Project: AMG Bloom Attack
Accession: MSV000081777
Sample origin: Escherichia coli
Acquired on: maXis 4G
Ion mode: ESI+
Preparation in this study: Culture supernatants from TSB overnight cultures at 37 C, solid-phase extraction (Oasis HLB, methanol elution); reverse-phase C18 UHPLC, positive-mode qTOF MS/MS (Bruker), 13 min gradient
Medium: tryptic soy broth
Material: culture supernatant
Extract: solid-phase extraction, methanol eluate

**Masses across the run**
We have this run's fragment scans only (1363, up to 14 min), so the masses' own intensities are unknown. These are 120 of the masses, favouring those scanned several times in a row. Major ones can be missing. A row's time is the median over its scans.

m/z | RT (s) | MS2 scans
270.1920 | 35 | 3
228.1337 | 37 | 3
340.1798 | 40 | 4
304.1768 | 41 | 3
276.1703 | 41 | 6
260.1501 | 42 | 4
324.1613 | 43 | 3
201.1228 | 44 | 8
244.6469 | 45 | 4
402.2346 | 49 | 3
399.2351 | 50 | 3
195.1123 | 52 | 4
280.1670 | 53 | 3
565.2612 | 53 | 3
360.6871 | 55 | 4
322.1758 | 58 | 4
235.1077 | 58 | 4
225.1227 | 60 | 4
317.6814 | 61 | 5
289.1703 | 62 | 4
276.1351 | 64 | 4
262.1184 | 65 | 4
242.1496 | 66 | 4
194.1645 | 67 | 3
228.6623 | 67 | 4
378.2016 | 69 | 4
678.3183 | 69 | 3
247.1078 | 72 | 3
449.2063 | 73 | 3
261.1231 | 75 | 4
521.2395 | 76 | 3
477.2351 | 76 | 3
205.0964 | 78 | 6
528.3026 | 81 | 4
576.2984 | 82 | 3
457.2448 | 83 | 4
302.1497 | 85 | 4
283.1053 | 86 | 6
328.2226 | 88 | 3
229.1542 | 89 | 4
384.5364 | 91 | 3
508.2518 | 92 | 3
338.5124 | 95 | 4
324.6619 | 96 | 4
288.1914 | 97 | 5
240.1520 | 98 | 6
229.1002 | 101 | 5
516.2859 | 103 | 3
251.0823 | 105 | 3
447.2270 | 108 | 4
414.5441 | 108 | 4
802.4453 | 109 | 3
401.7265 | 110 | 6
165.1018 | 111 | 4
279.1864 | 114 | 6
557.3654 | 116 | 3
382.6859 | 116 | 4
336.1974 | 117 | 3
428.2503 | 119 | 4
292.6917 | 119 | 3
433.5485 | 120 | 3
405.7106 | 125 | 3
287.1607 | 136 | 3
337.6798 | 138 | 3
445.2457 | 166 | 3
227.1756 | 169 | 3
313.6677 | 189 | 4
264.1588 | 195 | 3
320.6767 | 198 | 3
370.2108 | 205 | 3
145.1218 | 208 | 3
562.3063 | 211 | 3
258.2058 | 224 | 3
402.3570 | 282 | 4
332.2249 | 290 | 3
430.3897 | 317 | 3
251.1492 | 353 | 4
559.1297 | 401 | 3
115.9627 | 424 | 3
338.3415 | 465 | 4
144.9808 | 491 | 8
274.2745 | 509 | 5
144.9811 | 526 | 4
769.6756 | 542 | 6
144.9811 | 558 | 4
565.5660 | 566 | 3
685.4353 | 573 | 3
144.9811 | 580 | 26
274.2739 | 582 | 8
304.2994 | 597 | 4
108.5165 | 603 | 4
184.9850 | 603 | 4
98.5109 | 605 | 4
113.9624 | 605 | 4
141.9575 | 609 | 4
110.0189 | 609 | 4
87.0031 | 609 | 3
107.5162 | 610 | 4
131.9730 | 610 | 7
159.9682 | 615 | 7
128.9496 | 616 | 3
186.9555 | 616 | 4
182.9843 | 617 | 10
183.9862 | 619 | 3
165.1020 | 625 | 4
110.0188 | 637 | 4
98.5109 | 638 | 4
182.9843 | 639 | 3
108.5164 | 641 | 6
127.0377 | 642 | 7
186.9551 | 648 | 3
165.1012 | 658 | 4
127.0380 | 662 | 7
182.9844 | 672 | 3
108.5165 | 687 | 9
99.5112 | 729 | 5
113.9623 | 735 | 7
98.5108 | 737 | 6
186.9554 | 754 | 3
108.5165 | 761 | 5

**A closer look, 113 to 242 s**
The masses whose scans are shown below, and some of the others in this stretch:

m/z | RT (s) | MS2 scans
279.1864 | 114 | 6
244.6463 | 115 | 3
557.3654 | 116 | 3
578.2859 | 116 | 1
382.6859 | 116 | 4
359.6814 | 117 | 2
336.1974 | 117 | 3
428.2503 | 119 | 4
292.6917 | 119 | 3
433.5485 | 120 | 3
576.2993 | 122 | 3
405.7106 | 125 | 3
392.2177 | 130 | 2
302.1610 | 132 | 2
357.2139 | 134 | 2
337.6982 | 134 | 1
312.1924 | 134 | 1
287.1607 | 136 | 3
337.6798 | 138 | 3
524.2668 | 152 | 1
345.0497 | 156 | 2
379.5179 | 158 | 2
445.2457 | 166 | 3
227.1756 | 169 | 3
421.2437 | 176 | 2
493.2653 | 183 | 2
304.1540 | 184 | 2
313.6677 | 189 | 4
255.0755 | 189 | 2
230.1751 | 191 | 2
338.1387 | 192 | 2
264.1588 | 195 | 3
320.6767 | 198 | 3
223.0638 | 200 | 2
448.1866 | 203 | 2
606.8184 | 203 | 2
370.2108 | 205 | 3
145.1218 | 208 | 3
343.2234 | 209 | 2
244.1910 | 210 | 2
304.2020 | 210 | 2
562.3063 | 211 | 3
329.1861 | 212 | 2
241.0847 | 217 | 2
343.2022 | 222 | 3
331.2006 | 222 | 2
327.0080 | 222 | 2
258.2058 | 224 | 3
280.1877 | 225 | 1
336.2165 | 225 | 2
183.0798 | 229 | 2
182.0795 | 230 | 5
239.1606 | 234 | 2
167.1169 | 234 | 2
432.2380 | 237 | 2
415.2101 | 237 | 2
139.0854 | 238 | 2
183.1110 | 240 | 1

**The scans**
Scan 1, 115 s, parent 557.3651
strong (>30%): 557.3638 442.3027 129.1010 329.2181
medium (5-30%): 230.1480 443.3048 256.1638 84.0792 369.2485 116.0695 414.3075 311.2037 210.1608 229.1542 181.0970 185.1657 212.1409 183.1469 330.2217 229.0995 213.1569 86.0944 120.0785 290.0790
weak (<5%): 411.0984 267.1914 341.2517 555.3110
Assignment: Tentatively CCC(C)C(NC(=O)C(NC(=O)C(CCCCN)NC(=O)C(N)C(C)O)C(C)C)C(=O)N1CCCC1C(=O)O or a related isomer (C26H48N6O7, [M+H]+). (p = 0.51).
Assigned peaks:
  84.0792 C5H10N+
  116.0695 C5H10NO2+
  129.1010 C6H13N2O+
  181.0970 C9H13N2O2+
  185.1657 C10H21N2O+
  229.0995 C18H13+
  229.1542 C11H21N2O3+
  256.1638 C12H22N3O3+
  329.2181 C15H29N4O4+
  442.3027 C21H40N5O5+ (C5H9NO2 lost)
  557.3638 C26H49N6O7+ precursor
Possible structures for C26H48N6O7 [M+H]+ (probability):
  CCC(C)C(NC(=O)C(NC(=O)C(CCCCN)NC(=O)C(N)C(C)O)C(C)C)C(=O)N1CCCC1C(=O)O, p=0.16
  other, p=0.84

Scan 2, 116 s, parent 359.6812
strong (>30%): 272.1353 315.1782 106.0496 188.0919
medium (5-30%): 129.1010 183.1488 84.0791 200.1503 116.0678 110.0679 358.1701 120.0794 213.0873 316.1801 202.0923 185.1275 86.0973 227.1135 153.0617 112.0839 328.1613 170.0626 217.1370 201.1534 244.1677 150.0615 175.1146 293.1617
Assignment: Small ions: 106.0496 C3H8NO3+, 86.0973 C5H12N+, 84.0791 C5H10N+. Possible markers: 84.0791 (lysine or pipecolate immonium).

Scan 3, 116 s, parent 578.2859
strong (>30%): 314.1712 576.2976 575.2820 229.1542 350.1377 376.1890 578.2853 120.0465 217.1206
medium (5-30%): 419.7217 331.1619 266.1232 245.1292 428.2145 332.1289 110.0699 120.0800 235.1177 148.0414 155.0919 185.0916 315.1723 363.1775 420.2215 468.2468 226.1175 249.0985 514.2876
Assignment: C24H44N5O9S+; most likely C24H43N5O9S as [M+H]+. No structure assigned. (p = 0.84).
Assigned peaks:
  110.0699 C5H8N3+
  120.0465 C4H10NOS+
  120.0800 C8H10N+
  148.0414 C5H10NO2S+
  155.0919 C6H11N4O+
  185.0916 C8H13N2O3+
  217.1206 C14H17O2+
  226.1175 C10H16N3O3+
  229.1542 C11H21N2O3+
  332.1289 C13H22N3O5S+
  350.1377 C13H24N3O6S+
  578.2853 C24H44N5O9S+ precursor
Possible structures for C24H43N5O9S [M+H]+ (probability):
  CC(C)CC(NC(=O)C1CCCN1C(=O)C(CCS(C)=O)NC(=O)C(NC(=O)C(N)C(C)O)C(C)O)C(=O)O (in silico), p=0.07
  CCC(C)C(NC(=O)C1CCCN1C(=O)C(CCS(C)=O)NC(=O)C(NC(=O)C(N)C(C)O)C(C)O)C(=O)O (in silico), p=0.03
  other, p=0.90

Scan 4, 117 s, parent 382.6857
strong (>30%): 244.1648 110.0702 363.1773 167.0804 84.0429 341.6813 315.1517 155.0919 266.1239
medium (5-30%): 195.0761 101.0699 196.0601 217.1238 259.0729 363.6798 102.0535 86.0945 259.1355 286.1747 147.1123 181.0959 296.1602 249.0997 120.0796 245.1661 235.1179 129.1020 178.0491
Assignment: Small ions: 102.0535 C4H8NO2+, 101.0699 C4H9N2O+, 86.0945 C5H12N+. Possible markers: 86.0945 (leucine or isoleucine immonium).

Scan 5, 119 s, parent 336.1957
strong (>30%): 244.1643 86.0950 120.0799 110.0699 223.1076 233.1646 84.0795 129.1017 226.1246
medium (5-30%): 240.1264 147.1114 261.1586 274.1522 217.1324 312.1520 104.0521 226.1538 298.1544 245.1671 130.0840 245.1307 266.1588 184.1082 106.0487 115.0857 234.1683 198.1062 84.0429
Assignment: Tentatively Leu-Phe-Gly, CC(C)CC(N)C(=O)NC(Cc1ccccc1)C(=O)NCC(=O)O or a related isomer (C17H25N3O4, [M+H]+). (p = 0.51). Class: Polypeptides. A better scan would help confirm this.
Assigned peaks:
  84.0429 C4H6NO+
  84.0795 C5H10N+
  86.0950 C5H12N+
  106.0487 C3H8NO3+
  110.0699 C5H8N3+
  115.0857 C5H11N2O+
  120.0799 C8H10N+
  129.1017 C6H13N2O+
  147.1114 C6H15N2O2+ (C11H11NO2 lost)
  184.1082 C8H14N3O2+ (C9H12O2 lost)
  217.1324 C13H17N2O+ (C4H9NO3 lost)
  223.1076 C11H15N2O3+ (C6H11NO lost)
  226.1538 C11H20N3O2+ (C6H6O2 lost)
  233.1646 C14H21N2O+ (C3H5NO3 lost)
  244.1643 C11H22N3O3+ (C6H4O lost)
  261.1586 C15H21N2O2+ (C2H5NO2 lost)
  274.1522 C15H20N3O2+ (C2H6O2 lost)
Possible structures for C17H25N3O4 [M+H]+ (probability):
  Leu-Phe-Gly, CC(C)CC(N)C(=O)NC(Cc1ccccc1)C(=O)NCC(=O)O, p=0.31
  Ile-Phe-Gly, CCC(C)C(N)C(=O)NC(Cc1ccccc1)C(=O)NCC(=O)O, p=0.05
  other, p=0.64

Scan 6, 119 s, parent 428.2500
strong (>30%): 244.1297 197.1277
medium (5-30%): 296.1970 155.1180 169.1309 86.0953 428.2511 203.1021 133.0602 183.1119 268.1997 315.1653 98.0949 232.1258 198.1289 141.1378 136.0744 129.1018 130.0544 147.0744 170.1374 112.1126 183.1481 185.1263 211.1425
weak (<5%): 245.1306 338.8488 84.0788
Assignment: C19H34N5O6+; most likely C19H33N5O6 as [M+H]+. No structure assigned. (p = 0.80).
Assigned peaks:
  86.0953 C5H12N+
  98.0949 C6H12N+
  112.1126 C7H14N+
  129.1018 C6H13N2O+
  133.0602 C4H9N2O3+
  136.0744 C8H10NO+
  141.1378 C8H17N2+
  155.1180 C8H15N2O+
  183.1119 C9H15N2O2+
  183.1481 C10H19N2O+
  197.1277 C10H17N2O2+
  203.1021 C8H15N2O4+
  211.1425 C11H19N2O2+
  244.1297 C10H18N3O4+ (C9H16N2O2 lost)
  296.1970 C15H26N3O3+ (C4H8N2O3 lost)
  315.1653 C13H23N4O5+ (C6H11NO lost)
  428.2511 C19H34N5O6+ precursor

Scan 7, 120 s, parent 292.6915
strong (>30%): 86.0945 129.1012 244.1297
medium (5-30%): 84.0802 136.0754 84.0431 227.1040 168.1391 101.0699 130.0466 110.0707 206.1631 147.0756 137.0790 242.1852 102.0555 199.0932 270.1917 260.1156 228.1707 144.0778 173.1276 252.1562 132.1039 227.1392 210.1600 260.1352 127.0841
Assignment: Small ions: 84.0802 C5H10N+. Possible markers: 84.0802 (lysine or pipecolate immonium).

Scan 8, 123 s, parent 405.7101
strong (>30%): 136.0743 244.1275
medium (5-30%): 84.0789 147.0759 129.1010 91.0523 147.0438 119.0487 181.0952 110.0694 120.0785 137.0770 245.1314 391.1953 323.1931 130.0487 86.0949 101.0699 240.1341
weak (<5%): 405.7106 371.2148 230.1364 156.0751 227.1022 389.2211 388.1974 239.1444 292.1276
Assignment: Small ions: 101.0699 C4H9N2O+, 86.0949 C5H12N+, 84.0789 C5H10N+.

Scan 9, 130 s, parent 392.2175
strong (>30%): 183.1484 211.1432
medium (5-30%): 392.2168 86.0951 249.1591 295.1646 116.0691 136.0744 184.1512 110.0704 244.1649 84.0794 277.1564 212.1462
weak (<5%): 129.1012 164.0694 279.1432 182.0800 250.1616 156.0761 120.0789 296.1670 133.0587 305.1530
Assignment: Tentatively Pro-Leu-Tyr, CC(C)CC(NC(=O)C1CCCN1)C(=O)NC(Cc1ccc(O)cc1)C(=O)O or a related isomer (C20H29N3O5, [M+H]+). (p = 0.51).
Assigned peaks:
  84.0794 C5H10N+
  86.0951 C5H12N+
  110.0704 C5H8N3+
  116.0691 C5H10NO2+
  136.0744 C8H10NO+
  183.1484 C10H19N2O+
  211.1432 C11H19N2O2+ (C9H11NO3 lost)
  244.1649 C11H22N3O3+ (C9H8O2 lost)
  249.1591 C14H21N2O2+ (C6H9NO3 lost)
  295.1646 C15H23N2O4+ (C5H7NO lost)
  392.2168 C20H30N3O5+ precursor
Possible structures for C20H29N3O5 [M+H]+ (probability):
  Pro-Leu-Tyr, CC(C)CC(NC(=O)C1CCCN1)C(=O)NC(Cc1ccc(O)cc1)C(=O)O, p=0.14
  Pro-Ile-Tyr, CCC(C)C(NC(=O)C1CCCN1)C(=O)NC(Cc1ccc(O)cc1)C(=O)O, p=0.07
  other, p=0.79

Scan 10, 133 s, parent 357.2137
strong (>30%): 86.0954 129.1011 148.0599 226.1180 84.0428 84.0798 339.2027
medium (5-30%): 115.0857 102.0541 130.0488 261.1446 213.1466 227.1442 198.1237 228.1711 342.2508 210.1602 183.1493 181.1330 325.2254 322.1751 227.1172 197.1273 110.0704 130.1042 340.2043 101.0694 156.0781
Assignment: C16H29N4O5+; most likely C16H28N4O5 as [M+H]+. No structure assigned. (p = 0.87).
Assigned peaks:
  84.0798 C5H10N+
  86.0954 C5H12N+
  101.0694 C4H9N2O+
  102.0541 C4H8NO2+
  110.0704 C5H8N3+
  115.0857 C5H11N2O+
  129.1011 C6H13N2O+
  130.0488 C5H8NO3+
  148.0599 C5H10NO4+
  181.1330 C10H17N2O+ (C6H12N2O4 lost)
  183.1493 C10H19N2O+ (C6H10N2O4 lost)
  197.1273 C10H17N2O2+ (C6H12N2O3 lost)
  198.1237 C9H16N3O2+ (C7H13NO3 lost)
  210.1602 C11H20N3O+ (C5H9NO4 lost)
  226.1180 C10H16N3O3+ (C6H13NO2 lost)
  227.1172 C14H15N2O+
  228.1711 C11H22N3O2+ (C5H7NO3 lost)
  261.1446 C11H21N2O5+ (C5H8N2 lost)
  322.1751 C16H24N3O4+ (H2O + NH3 lost)
  339.2027 C16H27N4O4+ (H2O lost)

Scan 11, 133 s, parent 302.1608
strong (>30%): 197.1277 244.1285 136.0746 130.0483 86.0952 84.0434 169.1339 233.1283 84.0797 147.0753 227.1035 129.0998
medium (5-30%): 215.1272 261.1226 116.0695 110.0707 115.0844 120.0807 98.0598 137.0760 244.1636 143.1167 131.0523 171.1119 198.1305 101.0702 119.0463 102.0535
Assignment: Small ions: 120.0807 C8H10N+, 116.0695 C5H10NO2+, 102.0535 C4H8NO2+, 101.0702 C4H9N2O+, 86.0952 C5H12N+, 84.0797 C5H10N+. Possible markers: 120.0807 (phenylalanine immonium), 86.0952 (leucine or isoleucine immonium), 84.0797 (lysine or pipecolate immonium).

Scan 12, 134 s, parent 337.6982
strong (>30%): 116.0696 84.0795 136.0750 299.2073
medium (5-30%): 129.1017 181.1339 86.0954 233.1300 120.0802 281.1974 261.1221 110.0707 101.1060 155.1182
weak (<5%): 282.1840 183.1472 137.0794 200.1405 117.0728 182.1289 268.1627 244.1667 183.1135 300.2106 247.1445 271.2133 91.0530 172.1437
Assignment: Small ions: 116.0696 C5H10NO2+, 101.1060 C5H13N2+, 86.0954 C5H12N+, 84.0795 C5H10N+. Possible markers: 84.0795 (lysine or pipecolate immonium).

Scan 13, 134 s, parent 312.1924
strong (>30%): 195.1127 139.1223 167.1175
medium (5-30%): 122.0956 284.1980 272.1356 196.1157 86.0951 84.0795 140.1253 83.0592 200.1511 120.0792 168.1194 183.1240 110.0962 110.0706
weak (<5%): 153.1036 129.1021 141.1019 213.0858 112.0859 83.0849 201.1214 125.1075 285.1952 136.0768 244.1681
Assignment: Losses from the precursor: CO to 284.1980. Small ions: 86.0951 C5H12N+, 84.0795 C5H10N+. Ranked ion formulas (unconfirmed): C15H26N3O4+ 0.36.

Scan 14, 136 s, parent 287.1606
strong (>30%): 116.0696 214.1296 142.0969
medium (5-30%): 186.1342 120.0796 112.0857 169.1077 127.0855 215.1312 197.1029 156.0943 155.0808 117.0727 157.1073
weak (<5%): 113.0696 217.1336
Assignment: Small ions: 116.0696 C5H10NO2+. Ranked ion formulas (unconfirmed): C13H23N2O5+ 0.26.

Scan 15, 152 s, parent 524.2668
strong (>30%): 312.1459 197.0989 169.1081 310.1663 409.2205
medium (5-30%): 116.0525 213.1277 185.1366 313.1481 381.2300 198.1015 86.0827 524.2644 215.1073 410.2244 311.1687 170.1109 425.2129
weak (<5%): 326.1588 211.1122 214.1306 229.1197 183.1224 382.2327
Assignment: Ranked ion formulas (unconfirmed): C27H42NO7S+ 0.35.

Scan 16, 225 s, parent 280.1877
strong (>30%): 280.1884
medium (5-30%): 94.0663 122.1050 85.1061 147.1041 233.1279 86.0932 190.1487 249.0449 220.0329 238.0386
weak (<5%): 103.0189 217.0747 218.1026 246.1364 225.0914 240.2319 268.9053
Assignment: Ion formula C14H27NNaO3+; adduct and structure open. Another ion of the same compound would help confirm this.

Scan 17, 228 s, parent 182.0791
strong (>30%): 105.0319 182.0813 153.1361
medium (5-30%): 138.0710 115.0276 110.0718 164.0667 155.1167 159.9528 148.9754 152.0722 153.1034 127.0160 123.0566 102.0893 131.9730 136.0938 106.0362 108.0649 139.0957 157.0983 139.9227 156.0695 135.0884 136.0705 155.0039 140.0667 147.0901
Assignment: Losses from the precursor: H2O to 164.0667. Small ions: 108.0649 C3H10NO3+.

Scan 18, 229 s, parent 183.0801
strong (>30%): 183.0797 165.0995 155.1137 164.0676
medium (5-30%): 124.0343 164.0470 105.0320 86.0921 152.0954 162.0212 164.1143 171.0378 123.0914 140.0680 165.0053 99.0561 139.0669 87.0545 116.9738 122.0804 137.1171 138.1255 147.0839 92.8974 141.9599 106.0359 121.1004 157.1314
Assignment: Ion formula C13H11O+; adduct and structure open. A better scan would help confirm this.

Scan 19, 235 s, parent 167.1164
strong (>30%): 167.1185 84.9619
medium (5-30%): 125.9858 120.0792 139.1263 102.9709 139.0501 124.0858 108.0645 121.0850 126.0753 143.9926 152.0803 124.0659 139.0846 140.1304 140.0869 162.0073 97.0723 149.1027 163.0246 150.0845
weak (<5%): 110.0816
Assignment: Ion formula probably C9H15N2O+. A better scan would help confirm this. Much of the strong signal is not assigned to this ion.

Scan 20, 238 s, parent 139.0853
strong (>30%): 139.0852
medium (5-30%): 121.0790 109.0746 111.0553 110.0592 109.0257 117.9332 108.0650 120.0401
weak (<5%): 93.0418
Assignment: Ion formula C7H11N2O+; adduct and structure open. A better scan would help confirm this.

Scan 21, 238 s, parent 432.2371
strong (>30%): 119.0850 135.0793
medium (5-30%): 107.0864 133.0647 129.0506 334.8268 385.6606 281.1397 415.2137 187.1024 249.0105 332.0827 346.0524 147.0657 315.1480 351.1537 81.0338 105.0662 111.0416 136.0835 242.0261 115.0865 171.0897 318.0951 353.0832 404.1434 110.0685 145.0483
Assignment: Ion formula C24H34NO6+; adduct and structure open. A better scan would help confirm this. (p = 0.97).
Assigned peaks:
  81.0338 C5H5O+
  107.0864 C8H11+
  119.0850 C9H11+
  133.0647 C9H9O+
  135.0793 C9H11O+
  145.0483 C6H9O4+
  147.0657 C6H11O4+
  281.1397 C15H21O5+ (C9H13NO lost)
  318.0951 C16H16NO6+ (C8H18 lost)
  415.2137 C24H31O6+ (NH3 lost)

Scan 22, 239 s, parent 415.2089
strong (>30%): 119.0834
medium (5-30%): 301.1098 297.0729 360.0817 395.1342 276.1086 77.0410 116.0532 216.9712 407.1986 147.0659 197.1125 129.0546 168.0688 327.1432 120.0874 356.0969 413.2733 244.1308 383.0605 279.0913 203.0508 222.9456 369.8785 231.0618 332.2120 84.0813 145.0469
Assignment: Ion formula probably C22H32NaO6+. (p = 0.69).
Assigned peaks:
  129.0546 C6H9O3+
  145.0469 C4H10NaO4+
  147.0659 C6H11O4+
  197.1125 C9H18NaO3+
  203.0508 C6H12NaO6+
  231.0618 C11H12NaO4+ (C11H20O2 lost)

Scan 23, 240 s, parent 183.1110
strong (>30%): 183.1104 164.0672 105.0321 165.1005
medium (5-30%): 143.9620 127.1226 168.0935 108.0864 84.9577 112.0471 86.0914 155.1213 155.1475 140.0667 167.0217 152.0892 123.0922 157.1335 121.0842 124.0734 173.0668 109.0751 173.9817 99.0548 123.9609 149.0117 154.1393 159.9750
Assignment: Ion formula probably C9H15N2O2+. A better scan would help confirm this.

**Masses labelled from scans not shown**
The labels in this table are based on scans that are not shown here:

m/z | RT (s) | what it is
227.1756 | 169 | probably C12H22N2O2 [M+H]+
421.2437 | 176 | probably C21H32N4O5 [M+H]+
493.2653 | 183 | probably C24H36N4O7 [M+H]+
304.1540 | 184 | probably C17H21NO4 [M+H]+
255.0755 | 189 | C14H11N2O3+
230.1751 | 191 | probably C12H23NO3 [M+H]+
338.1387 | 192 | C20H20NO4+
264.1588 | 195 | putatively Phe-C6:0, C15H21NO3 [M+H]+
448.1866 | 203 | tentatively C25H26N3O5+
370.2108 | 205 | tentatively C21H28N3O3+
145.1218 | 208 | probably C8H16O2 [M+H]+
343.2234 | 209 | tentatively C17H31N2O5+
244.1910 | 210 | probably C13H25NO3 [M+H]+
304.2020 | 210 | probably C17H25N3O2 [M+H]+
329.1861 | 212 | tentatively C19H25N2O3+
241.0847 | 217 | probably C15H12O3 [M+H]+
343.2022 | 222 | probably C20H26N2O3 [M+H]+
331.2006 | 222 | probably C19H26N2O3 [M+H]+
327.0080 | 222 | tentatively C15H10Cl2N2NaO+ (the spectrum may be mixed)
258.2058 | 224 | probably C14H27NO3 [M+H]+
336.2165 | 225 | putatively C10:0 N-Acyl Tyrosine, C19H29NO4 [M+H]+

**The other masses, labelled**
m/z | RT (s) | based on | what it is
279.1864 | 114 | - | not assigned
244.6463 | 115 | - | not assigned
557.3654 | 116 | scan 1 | tentatively CCC(C)C(NC(=O)C(NC(=O)C(CCCCN)NC(=O)C(N)C(C)O)C(C)C)C(=O)N1CCCC1C(=O)O or an isomer, C26H48N6O7 [M+H]+
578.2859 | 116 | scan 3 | probably C24H43N5O9S [M+H]+
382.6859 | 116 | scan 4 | not assigned
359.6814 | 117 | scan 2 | not assigned
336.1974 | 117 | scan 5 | tentatively Leu-Phe-Gly or an isomer, C17H25N3O4 [M+H]+
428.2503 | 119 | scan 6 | probably C19H33N5O6 [M+H]+
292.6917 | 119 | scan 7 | not assigned
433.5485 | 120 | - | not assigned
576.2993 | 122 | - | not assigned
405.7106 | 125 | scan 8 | not assigned
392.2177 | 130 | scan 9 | tentatively Pro-Leu-Tyr or an isomer, C20H29N3O5 [M+H]+
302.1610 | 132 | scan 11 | not assigned
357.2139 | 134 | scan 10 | probably C16H28N4O5 [M+H]+
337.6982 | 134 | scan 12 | not assigned
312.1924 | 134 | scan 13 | not assigned
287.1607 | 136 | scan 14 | not assigned
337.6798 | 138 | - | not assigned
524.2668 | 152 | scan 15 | not assigned
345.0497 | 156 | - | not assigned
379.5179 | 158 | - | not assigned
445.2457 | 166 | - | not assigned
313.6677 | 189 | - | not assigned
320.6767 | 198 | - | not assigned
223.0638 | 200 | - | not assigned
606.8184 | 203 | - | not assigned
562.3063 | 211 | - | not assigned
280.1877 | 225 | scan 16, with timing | probably [M+Na]+ of the molecule that gives 258.2058 (C14H27NO3)
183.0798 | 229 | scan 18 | probably C13H11O+
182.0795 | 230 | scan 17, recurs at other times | not assigned (perhaps background, or a peak's tail)
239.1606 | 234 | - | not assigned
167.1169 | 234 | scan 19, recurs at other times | tentatively C9H15N2O+ (the spectrum may be mixed) (perhaps background, or a peak's tail)
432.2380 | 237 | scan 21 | probably C24H34NO6+
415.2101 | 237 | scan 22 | tentatively C22H32NaO6+
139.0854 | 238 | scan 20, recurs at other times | probably C7H11N2O+ (perhaps background, or a peak's tail)
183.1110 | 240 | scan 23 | tentatively C9H15N2O2+

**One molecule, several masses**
- At 224 s, 2 masses probably come from one molecule, C14H27NO3: 258.2058 [M+H]+ and 280.1877 [M+Na]+.